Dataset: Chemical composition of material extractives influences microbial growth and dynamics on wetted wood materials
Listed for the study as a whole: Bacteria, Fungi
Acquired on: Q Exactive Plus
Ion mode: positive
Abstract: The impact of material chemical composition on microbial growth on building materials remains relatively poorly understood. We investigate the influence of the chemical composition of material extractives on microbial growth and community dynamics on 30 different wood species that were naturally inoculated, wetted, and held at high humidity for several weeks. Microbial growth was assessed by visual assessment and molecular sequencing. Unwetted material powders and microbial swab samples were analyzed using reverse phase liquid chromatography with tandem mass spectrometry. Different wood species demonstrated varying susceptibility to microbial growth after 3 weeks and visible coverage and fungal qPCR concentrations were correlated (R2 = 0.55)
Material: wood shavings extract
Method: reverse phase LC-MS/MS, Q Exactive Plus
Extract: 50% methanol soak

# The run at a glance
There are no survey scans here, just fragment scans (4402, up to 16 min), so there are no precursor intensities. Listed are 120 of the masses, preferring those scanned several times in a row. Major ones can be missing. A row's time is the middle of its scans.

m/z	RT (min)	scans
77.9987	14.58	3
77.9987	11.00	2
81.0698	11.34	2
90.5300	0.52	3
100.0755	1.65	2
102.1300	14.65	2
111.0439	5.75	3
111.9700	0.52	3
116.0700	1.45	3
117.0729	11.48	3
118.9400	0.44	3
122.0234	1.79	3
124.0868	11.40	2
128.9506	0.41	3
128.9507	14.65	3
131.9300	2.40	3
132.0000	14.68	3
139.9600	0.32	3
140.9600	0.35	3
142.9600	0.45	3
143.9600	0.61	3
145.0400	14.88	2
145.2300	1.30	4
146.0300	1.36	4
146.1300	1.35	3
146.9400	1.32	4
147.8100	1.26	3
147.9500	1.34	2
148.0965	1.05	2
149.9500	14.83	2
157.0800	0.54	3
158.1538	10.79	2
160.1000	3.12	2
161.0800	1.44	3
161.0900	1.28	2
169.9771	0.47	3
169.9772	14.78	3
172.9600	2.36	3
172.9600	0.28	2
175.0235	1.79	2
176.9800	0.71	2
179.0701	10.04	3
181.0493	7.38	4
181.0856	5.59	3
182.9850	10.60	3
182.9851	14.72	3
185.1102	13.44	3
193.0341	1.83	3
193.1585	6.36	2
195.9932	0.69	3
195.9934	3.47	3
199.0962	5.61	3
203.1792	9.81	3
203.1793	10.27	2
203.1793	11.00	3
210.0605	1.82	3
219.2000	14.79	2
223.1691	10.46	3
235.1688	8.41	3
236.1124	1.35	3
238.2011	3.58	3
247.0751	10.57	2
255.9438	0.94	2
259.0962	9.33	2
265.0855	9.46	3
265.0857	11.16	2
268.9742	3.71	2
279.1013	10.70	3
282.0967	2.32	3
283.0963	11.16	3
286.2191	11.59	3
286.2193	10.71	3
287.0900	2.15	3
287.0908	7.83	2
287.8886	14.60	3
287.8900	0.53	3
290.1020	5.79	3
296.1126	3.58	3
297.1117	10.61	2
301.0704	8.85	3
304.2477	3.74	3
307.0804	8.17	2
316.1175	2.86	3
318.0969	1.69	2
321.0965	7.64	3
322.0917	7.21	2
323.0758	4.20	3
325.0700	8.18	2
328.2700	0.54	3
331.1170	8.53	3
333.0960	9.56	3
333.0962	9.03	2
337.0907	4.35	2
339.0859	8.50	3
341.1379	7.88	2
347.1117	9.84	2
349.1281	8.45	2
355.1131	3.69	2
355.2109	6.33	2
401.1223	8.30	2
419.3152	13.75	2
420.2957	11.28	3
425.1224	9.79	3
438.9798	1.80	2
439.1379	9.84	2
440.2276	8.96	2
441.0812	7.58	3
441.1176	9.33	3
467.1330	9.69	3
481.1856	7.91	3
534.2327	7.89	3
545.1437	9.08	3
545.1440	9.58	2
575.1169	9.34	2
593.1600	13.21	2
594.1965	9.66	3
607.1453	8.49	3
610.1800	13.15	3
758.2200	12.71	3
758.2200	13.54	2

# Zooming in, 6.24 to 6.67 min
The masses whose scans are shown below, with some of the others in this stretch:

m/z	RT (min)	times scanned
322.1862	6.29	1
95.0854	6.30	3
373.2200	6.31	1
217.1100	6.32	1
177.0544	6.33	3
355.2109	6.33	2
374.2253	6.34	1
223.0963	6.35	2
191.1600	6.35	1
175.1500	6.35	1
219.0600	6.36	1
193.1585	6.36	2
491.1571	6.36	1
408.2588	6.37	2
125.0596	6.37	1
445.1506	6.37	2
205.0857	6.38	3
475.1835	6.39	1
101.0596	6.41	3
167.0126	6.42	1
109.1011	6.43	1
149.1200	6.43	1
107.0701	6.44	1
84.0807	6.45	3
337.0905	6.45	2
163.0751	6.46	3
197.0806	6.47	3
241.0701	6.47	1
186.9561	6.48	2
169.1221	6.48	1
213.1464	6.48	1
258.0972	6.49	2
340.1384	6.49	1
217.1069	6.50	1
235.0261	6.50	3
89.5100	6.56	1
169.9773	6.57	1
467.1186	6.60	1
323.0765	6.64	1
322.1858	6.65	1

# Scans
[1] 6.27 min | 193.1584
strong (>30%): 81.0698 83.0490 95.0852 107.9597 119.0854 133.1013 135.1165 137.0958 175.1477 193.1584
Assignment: Ion formula C13H21O+; adduct and structure open.
Assigned peaks: m/z 81.0698 C6H9+ | m/z 83.0490 C5H7O+ | m/z 95.0852 C7H11+ (C6H10O lost) | m/z 119.0854 C9H11+ (C4H10O lost) | m/z 133.1013 C10H13+ (C3H8O lost) | m/z 135.1165 C10H15+ (C3H6O lost) | m/z 137.0958 C9H13O+ (C4H8 lost) | m/z 175.1477 C13H19+ (H2O lost) | m/z 193.1584 precursor

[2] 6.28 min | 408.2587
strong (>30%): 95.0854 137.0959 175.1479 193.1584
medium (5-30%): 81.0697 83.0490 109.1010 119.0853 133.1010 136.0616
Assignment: C19H38NO8+; most likely C19H34O8 as [M+NH4]+. No structure assigned.
Assigned peaks: m/z 81.0697 C6H9+ | m/z 83.0490 C5H7O+ | m/z 95.0854 C7H11+ | m/z 109.1010 C8H13+ | m/z 119.0853 C9H11+ | m/z 133.1010 C10H13+ | m/z 137.0959 C9H13O+ | m/z 175.1479 C13H19+ | m/z 193.1584 C13H21O+

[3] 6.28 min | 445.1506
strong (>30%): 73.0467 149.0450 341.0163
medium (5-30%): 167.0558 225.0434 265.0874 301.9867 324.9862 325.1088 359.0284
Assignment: Reads as siloxane background ion.

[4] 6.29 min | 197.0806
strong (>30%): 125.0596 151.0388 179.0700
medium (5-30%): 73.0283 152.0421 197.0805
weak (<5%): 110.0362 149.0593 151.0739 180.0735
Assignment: [M+H]+ of C10H12O4; best candidate, uncertain: beta-Hydroxypropiovanillone, COc1cc(C(=O)CCO)ccc1O.
Structure candidates for C10H12O4 [M+H]+, most likely first: beta-Hydroxypropiovanillone, COc1cc(C(=O)CCO)ccc1O (0.58) | 3-hydroxy-1-(3-hydroxy-4-methoxyphenyl)propan-1-one, COc1ccc(C(=O)CCO)cc1O (0.03) | other (0.39)
Assigned peaks: m/z 73.0283 C3H5O2+ | m/z 125.0596 C7H9O2+ (C3H4O2 lost) | m/z 151.0388 C8H7O3+ (C2H6O lost) | m/z 179.0700 C10H11O3+ (H2O lost) | m/z 197.0805 precursor

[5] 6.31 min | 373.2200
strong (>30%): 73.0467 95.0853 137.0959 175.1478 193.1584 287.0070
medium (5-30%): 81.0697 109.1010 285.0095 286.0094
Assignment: Small ions: 137.0959 C9H13O+, 109.1010 C8H13+, 95.0853 C7H11+, 81.0697 C6H9+.

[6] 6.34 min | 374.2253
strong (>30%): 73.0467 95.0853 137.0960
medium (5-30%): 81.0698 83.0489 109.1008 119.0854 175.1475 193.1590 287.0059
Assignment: Small ions: 137.0960 C9H13O+, 119.0854 C9H11+, 109.1008 C8H13+, 95.0853 C7H11+, 83.0489 C5H7O+, 81.0698 C6H9+.

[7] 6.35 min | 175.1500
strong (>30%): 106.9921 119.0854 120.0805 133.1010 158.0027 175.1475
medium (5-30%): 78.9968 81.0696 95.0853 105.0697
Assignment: Small ions: 119.0854 C9H11+.

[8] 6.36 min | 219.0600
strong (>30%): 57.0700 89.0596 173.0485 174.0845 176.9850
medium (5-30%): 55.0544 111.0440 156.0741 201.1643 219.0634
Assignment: Small ions: 89.0596 C4H9O2+. Possible markers: 89.0596 (polyethylene glycol unit).

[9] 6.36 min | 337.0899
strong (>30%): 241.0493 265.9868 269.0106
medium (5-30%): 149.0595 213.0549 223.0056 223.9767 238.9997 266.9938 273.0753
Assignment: Best ion formula, uncertain: C16H17O8+. A better scan would help confirm this. Some main peaks are unassigned, so the spectrum may be mixed.

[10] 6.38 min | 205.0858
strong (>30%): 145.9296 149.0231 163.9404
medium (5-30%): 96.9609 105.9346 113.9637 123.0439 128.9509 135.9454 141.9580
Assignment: Best ion formula, uncertain: C12H13O3+. Some main peaks are unassigned, so the spectrum may be mixed.

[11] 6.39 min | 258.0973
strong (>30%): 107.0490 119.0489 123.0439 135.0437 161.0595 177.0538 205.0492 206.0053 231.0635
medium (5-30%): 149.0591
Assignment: C11H16NO6+; most likely C11H12O6 as [M+NH4]+. No structure assigned.
Structure candidates for C11H12O6 [M+NH4]+, most likely first: Eucomic acid, O=C(O)CC(O)(Cc1ccc(O)cc1)C(=O)O (0.18) | other (0.82)
Assigned peaks: m/z 107.0490 C7H7O+ | m/z 119.0489 C8H7O+ | m/z 123.0439 C7H7O2+ | m/z 135.0437 C8H7O2+ | m/z 149.0591 C9H9O2+ | m/z 161.0595 C10H9O2+ | m/z 177.0538 C10H9O3+ | m/z 205.0492 C11H9O4+ (2 H2O + NH3 lost)

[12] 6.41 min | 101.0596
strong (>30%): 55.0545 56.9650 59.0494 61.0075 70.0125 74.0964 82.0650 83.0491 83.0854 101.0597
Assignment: Losses from the precursor: H2O to 83.0491, C2H2O to 59.0494, CH2O2 to 55.0545. Small ions: 83.0491 C5H7O+, 59.0494 C3H7O+, 55.0545 C4H7+.

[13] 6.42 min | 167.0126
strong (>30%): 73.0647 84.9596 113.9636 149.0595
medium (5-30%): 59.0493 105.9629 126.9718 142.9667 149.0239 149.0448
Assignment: Small ions: 59.0493 C3H7O+.

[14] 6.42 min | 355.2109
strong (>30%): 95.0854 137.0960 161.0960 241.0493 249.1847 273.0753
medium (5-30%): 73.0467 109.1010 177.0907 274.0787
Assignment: Best ion formula, uncertain: C19H31O6+.
Assigned peaks: m/z 95.0854 C7H11+ | m/z 109.1010 C8H13+ | m/z 137.0960 C9H13O+ | m/z 161.0960 C11H13O+ | m/z 177.0907 C11H13O2+ | m/z 249.1847 C16H25O2+

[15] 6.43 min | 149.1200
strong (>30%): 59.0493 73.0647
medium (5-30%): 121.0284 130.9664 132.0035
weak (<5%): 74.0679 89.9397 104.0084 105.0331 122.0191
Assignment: Unknown.

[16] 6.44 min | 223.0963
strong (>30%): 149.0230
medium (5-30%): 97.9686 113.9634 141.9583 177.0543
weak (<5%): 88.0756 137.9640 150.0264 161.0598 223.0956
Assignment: [M+H]+ of C12H14O4; best candidate, uncertain: Diethyl phthalate, CCOC(=O)c1ccccc1C(=O)OCC.
Structure candidates for C12H14O4 [M+H]+, most likely first: Diethyl phthalate, CCOC(=O)c1ccccc1C(=O)OCC (0.58) | other (0.42)
Assigned peaks: m/z 149.0230 C8H5O3+ (C4H10O lost) | m/z 177.0543 C10H9O3+ (C2H6O lost) | m/z 223.0956 precursor

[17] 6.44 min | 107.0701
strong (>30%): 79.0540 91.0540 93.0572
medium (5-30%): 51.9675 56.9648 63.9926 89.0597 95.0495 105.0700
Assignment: Ion formula C4H11O3+; adduct and structure open. Some main peaks are unassigned, so the spectrum may be mixed.

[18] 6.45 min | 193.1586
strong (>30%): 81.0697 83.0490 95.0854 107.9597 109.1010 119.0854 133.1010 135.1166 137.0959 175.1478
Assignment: Ion formula C13H21O+; adduct and structure open.
Assigned peaks: m/z 81.0697 C6H9+ | m/z 83.0490 C5H7O+ | m/z 95.0854 C7H11+ (C6H10O lost) | m/z 109.1010 C8H13+ (C5H8O lost) | m/z 119.0854 C9H11+ (C4H10O lost) | m/z 133.1010 C10H13+ (C3H8O lost) | m/z 135.1166 C10H15+ (C3H6O lost) | m/z 137.0959 C9H13O+ (C4H8 lost) | m/z 175.1478 C13H19+ (H2O lost)

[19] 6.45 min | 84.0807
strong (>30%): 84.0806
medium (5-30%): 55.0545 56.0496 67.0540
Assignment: Ion formula C5H10N+; adduct and structure open.
Structure candidates, most likely first: Prolinol, OCC1CCCN1 as [M+H-H2O]+ (0.07) | piperidin-3-ol, OC1CCCNC1 as [M+H-H2O]+ (0.07) | Tetrahydropyridine, C1=CNCCC1 as [M+H]+ (0.05) | other (0.81)
Assigned peaks: m/z 55.0545 C4H7+ (CH3N lost) | m/z 56.0496 C3H6N+ (C2H4 lost) | m/z 67.0540 C5H7+ (NH3 lost) | m/z 84.0806 precursor

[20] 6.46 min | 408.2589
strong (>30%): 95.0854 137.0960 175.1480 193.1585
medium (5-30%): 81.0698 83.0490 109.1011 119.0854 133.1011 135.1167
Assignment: C19H38NO8+; most likely C19H34O8 as [M+NH4]+. No structure assigned.
Assigned peaks: m/z 81.0698 C6H9+ | m/z 83.0490 C5H7O+ | m/z 95.0854 C7H11+ | m/z 109.1011 C8H13+ | m/z 119.0854 C9H11+ | m/z 133.1011 C10H13+ | m/z 135.1167 C10H15+ | m/z 137.0960 C9H13O+ | m/z 175.1480 C13H19+ | m/z 193.1585 C13H21O+

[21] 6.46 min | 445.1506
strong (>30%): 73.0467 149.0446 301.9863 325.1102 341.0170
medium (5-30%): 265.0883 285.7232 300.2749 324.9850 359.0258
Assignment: Reads as siloxane background ion.

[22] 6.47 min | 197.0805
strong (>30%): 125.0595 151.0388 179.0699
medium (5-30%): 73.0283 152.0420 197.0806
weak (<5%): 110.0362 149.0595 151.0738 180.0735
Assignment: [M+H]+ of C10H12O4; best candidate, uncertain: beta-Hydroxypropiovanillone, COc1cc(C(=O)CCO)ccc1O. Class: Organooxygen compounds.
Structure candidates for C10H12O4 [M+H]+, most likely first: beta-Hydroxypropiovanillone, COc1cc(C(=O)CCO)ccc1O (0.57) | 3-hydroxy-1-(3-hydroxy-4-methoxyphenyl)propan-1-one, COc1ccc(C(=O)CCO)cc1O (0.03) | other (0.40)
Assigned peaks: m/z 73.0283 C3H5O2+ | m/z 125.0595 C7H9O2+ (C3H4O2 lost) | m/z 151.0388 C8H7O3+ (C2H6O lost) | m/z 179.0699 C10H11O3+ (H2O lost) | m/z 197.0806 precursor

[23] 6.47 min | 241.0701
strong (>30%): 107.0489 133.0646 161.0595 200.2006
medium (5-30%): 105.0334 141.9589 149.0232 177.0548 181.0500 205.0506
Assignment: Comes out with scan 11, and together they fit one molecule, C11H12O6, as [M+NH4]+ there and [M+H]+ here. That would make the ion C11H13O6+.
Assigned peaks: m/z 105.0334 C7H5O+ | m/z 107.0489 C7H7O+ | m/z 133.0646 C9H9O+ | m/z 149.0232 C8H5O3+ (C3H8O3 lost) | m/z 161.0595 C10H9O2+ (CH4O4 lost) | m/z 177.0548 C10H9O3+ (CH2O2 + H2O lost) | m/z 181.0500 C9H9O4+ (C2H4O2 lost)

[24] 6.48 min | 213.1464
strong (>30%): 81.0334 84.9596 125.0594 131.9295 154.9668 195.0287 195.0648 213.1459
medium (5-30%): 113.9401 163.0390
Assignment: Best ion formula, uncertain: C10H22NaO3+. Another ion of the same compound would help confirm this. Some main peaks are unassigned, so the spectrum may be mixed.

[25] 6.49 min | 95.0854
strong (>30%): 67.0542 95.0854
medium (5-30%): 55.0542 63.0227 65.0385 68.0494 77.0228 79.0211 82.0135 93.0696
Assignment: Ion formula C7H11+; adduct and structure open.
Assigned peaks: m/z 55.0542 C4H7+ (C3H4 lost) | m/z 65.0385 C5H5+ (C2H6 lost) | m/z 67.0542 C5H7+ (C2H4 lost) | m/z 95.0854 precursor

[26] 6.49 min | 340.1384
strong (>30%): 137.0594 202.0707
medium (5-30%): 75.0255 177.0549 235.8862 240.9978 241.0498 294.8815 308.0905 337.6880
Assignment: Best ion formula, uncertain: C16H22NO7+.
Assigned peaks: m/z 137.0594 C8H9O2+ | m/z 177.0549 C10H9O3+ | m/z 202.0707 C8H12NO5+ | m/z 241.0498 C14H9O4+

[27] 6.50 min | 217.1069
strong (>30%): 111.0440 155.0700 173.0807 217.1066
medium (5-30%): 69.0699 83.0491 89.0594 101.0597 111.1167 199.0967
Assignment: Ion formula C10H17O5+; adduct and structure open.
Assigned peaks: m/z 69.0699 C5H9+ | m/z 83.0491 C5H7O+ | m/z 89.0594 C4H9O2+ | m/z 101.0597 C5H9O2+ | m/z 111.0440 C6H7O2+ | m/z 111.1167 C8H15+ | m/z 155.0700 C8H11O3+ (C2H6O2 lost) | m/z 173.0807 C8H13O4+ (C2H4O lost) | m/z 199.0967 C10H15O4+ (H2O lost) | m/z 217.1066 precursor

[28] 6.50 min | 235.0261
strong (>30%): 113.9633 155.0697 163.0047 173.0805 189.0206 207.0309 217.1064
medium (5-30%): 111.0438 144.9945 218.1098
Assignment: Losses from the precursor: CO to 207.0309, CH2O2 to 189.0206, SO3 to 155.0697. Small ions: 111.0438 C6H7O2+.

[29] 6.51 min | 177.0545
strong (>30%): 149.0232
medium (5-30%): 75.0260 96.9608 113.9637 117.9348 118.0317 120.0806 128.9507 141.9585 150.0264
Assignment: Likely Monoethyl phthalate, CCOC(=O)c1ccccc1C(=O)O or a close isomer (C10H10O4, [M+H-H2O]+).
Structure candidates for C10H10O4 [M+H-H2O]+, most likely first: Monoethyl phthalate, CCOC(=O)c1ccccc1C(=O)O (0.26) | other (0.74)
Assigned peaks: m/z 149.0232 C8H5O3+ (C2H4 lost)

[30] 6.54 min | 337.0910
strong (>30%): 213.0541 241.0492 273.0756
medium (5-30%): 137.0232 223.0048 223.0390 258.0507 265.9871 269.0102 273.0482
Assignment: C16H17O8+; most likely C16H16O8 as [M+H]+. No structure assigned.
Structure candidates for C16H16O8 [M+H]+, most likely first: Bostrycin, COC1=CC(=O)c2c(O)c3c(c(O)c2C1=O)CC(C)(O)C(O)C3O (0.52) | Engyodontiumone G, COC(=O)C1c2c(oc3cc(CO)cc(O)c3c2=O)CC(O)C1O (0.13) | other (0.35)
Assigned peaks: m/z 137.0232 C7H5O3+ | m/z 213.0541 C13H9O3+ | m/z 241.0492 C14H9O4+ | m/z 273.0756 C15H13O5+ (CH2O2 + H2O lost)

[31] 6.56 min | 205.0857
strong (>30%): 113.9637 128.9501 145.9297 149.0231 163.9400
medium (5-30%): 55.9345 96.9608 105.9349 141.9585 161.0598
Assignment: Best ion formula, uncertain: C12H13O3+. Some main peaks are unassigned, so the spectrum may be mixed.

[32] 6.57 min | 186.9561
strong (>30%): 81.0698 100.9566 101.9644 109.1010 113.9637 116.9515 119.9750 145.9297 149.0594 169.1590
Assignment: Reads as inorganic or metal-containing ion.

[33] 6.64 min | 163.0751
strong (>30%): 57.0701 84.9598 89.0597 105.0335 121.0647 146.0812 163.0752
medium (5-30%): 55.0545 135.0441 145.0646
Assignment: Ion formula C10H11O2+; adduct and structure open. Possibly formed in the source.
Assigned peaks: m/z 55.0545 C4H7+ | m/z 105.0335 C7H5O+ (C3H6O lost) | m/z 121.0647 C8H9O+ (C2H2O lost) | m/z 135.0441 C8H7O2+ (C2H4 lost) | m/z 145.0646 C10H9O+ (H2O lost) | m/z 163.0752 precursor

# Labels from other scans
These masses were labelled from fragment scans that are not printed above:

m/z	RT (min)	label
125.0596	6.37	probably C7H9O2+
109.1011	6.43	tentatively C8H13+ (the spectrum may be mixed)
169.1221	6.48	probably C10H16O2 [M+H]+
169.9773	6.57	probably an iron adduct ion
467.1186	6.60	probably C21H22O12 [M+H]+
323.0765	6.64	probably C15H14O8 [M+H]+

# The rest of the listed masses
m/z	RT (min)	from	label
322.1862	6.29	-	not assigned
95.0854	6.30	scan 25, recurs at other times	C7H11+ (perhaps background, or a peak's tail)
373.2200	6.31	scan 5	not assigned
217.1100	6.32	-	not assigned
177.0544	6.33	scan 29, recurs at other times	likely Monoethyl phthalate or an isomer, C10H10O4 [M+H-H2O]+, usually a lab contaminant (perhaps background, or a peak's tail)
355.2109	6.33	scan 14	tentatively C19H31O6+
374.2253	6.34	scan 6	not assigned
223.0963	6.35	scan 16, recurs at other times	tentatively Diethyl phthalate, C12H14O4 [M+H]+, usually a lab contaminant (perhaps background, or a peak's tail)
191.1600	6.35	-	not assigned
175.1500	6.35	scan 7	not assigned
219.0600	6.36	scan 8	not assigned
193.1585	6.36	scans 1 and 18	C13H21O+
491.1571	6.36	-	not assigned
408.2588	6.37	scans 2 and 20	probably C19H34O8 [M+NH4]+
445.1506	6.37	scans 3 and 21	probably a siloxane background ion
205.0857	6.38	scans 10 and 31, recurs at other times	tentatively C12H13O3+ (the spectrum may be mixed) (perhaps background, or a peak's tail)
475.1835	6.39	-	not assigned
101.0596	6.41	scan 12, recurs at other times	not assigned (perhaps background, or a peak's tail)
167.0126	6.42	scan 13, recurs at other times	not assigned (perhaps background, or a peak's tail)
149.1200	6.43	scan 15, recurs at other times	not assigned (perhaps background, or a peak's tail)
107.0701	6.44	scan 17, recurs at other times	probably C4H11O3+ (the spectrum may be mixed) (perhaps background, or a peak's tail)
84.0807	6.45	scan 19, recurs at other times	C5H10N+ (perhaps background, or a peak's tail)
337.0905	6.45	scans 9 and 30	probably C16H16O8 [M+H]+
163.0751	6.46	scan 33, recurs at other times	C10H11O2+ (perhaps background, or a peak's tail)
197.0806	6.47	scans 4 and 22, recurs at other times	tentatively beta-Hydroxypropiovanillone, C10H12O4 [M+H]+ (perhaps background, or a peak's tail)
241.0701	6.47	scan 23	probably C11H12O6 [M+H]+
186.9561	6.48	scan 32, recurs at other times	probably an inorganic or metal-containing ion (perhaps background, or a peak's tail)
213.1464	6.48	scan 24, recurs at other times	tentatively C10H22NaO3+ (the spectrum may be mixed) (perhaps background, or a peak's tail)
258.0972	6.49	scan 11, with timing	probably [M+NH4]+ of the molecule that gives 241.0701 (C11H12O6)
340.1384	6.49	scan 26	tentatively C16H22NO7+
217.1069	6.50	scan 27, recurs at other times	C10H17O5+ (perhaps background, or a peak's tail)
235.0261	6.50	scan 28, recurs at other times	not assigned (perhaps background, or a peak's tail)
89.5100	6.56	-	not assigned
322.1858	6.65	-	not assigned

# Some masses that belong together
- At 6.47 min, 2 masses probably come from one molecule, C11H12O6: 241.0701 [M+H]+ and 258.0972 [M+NH4]+.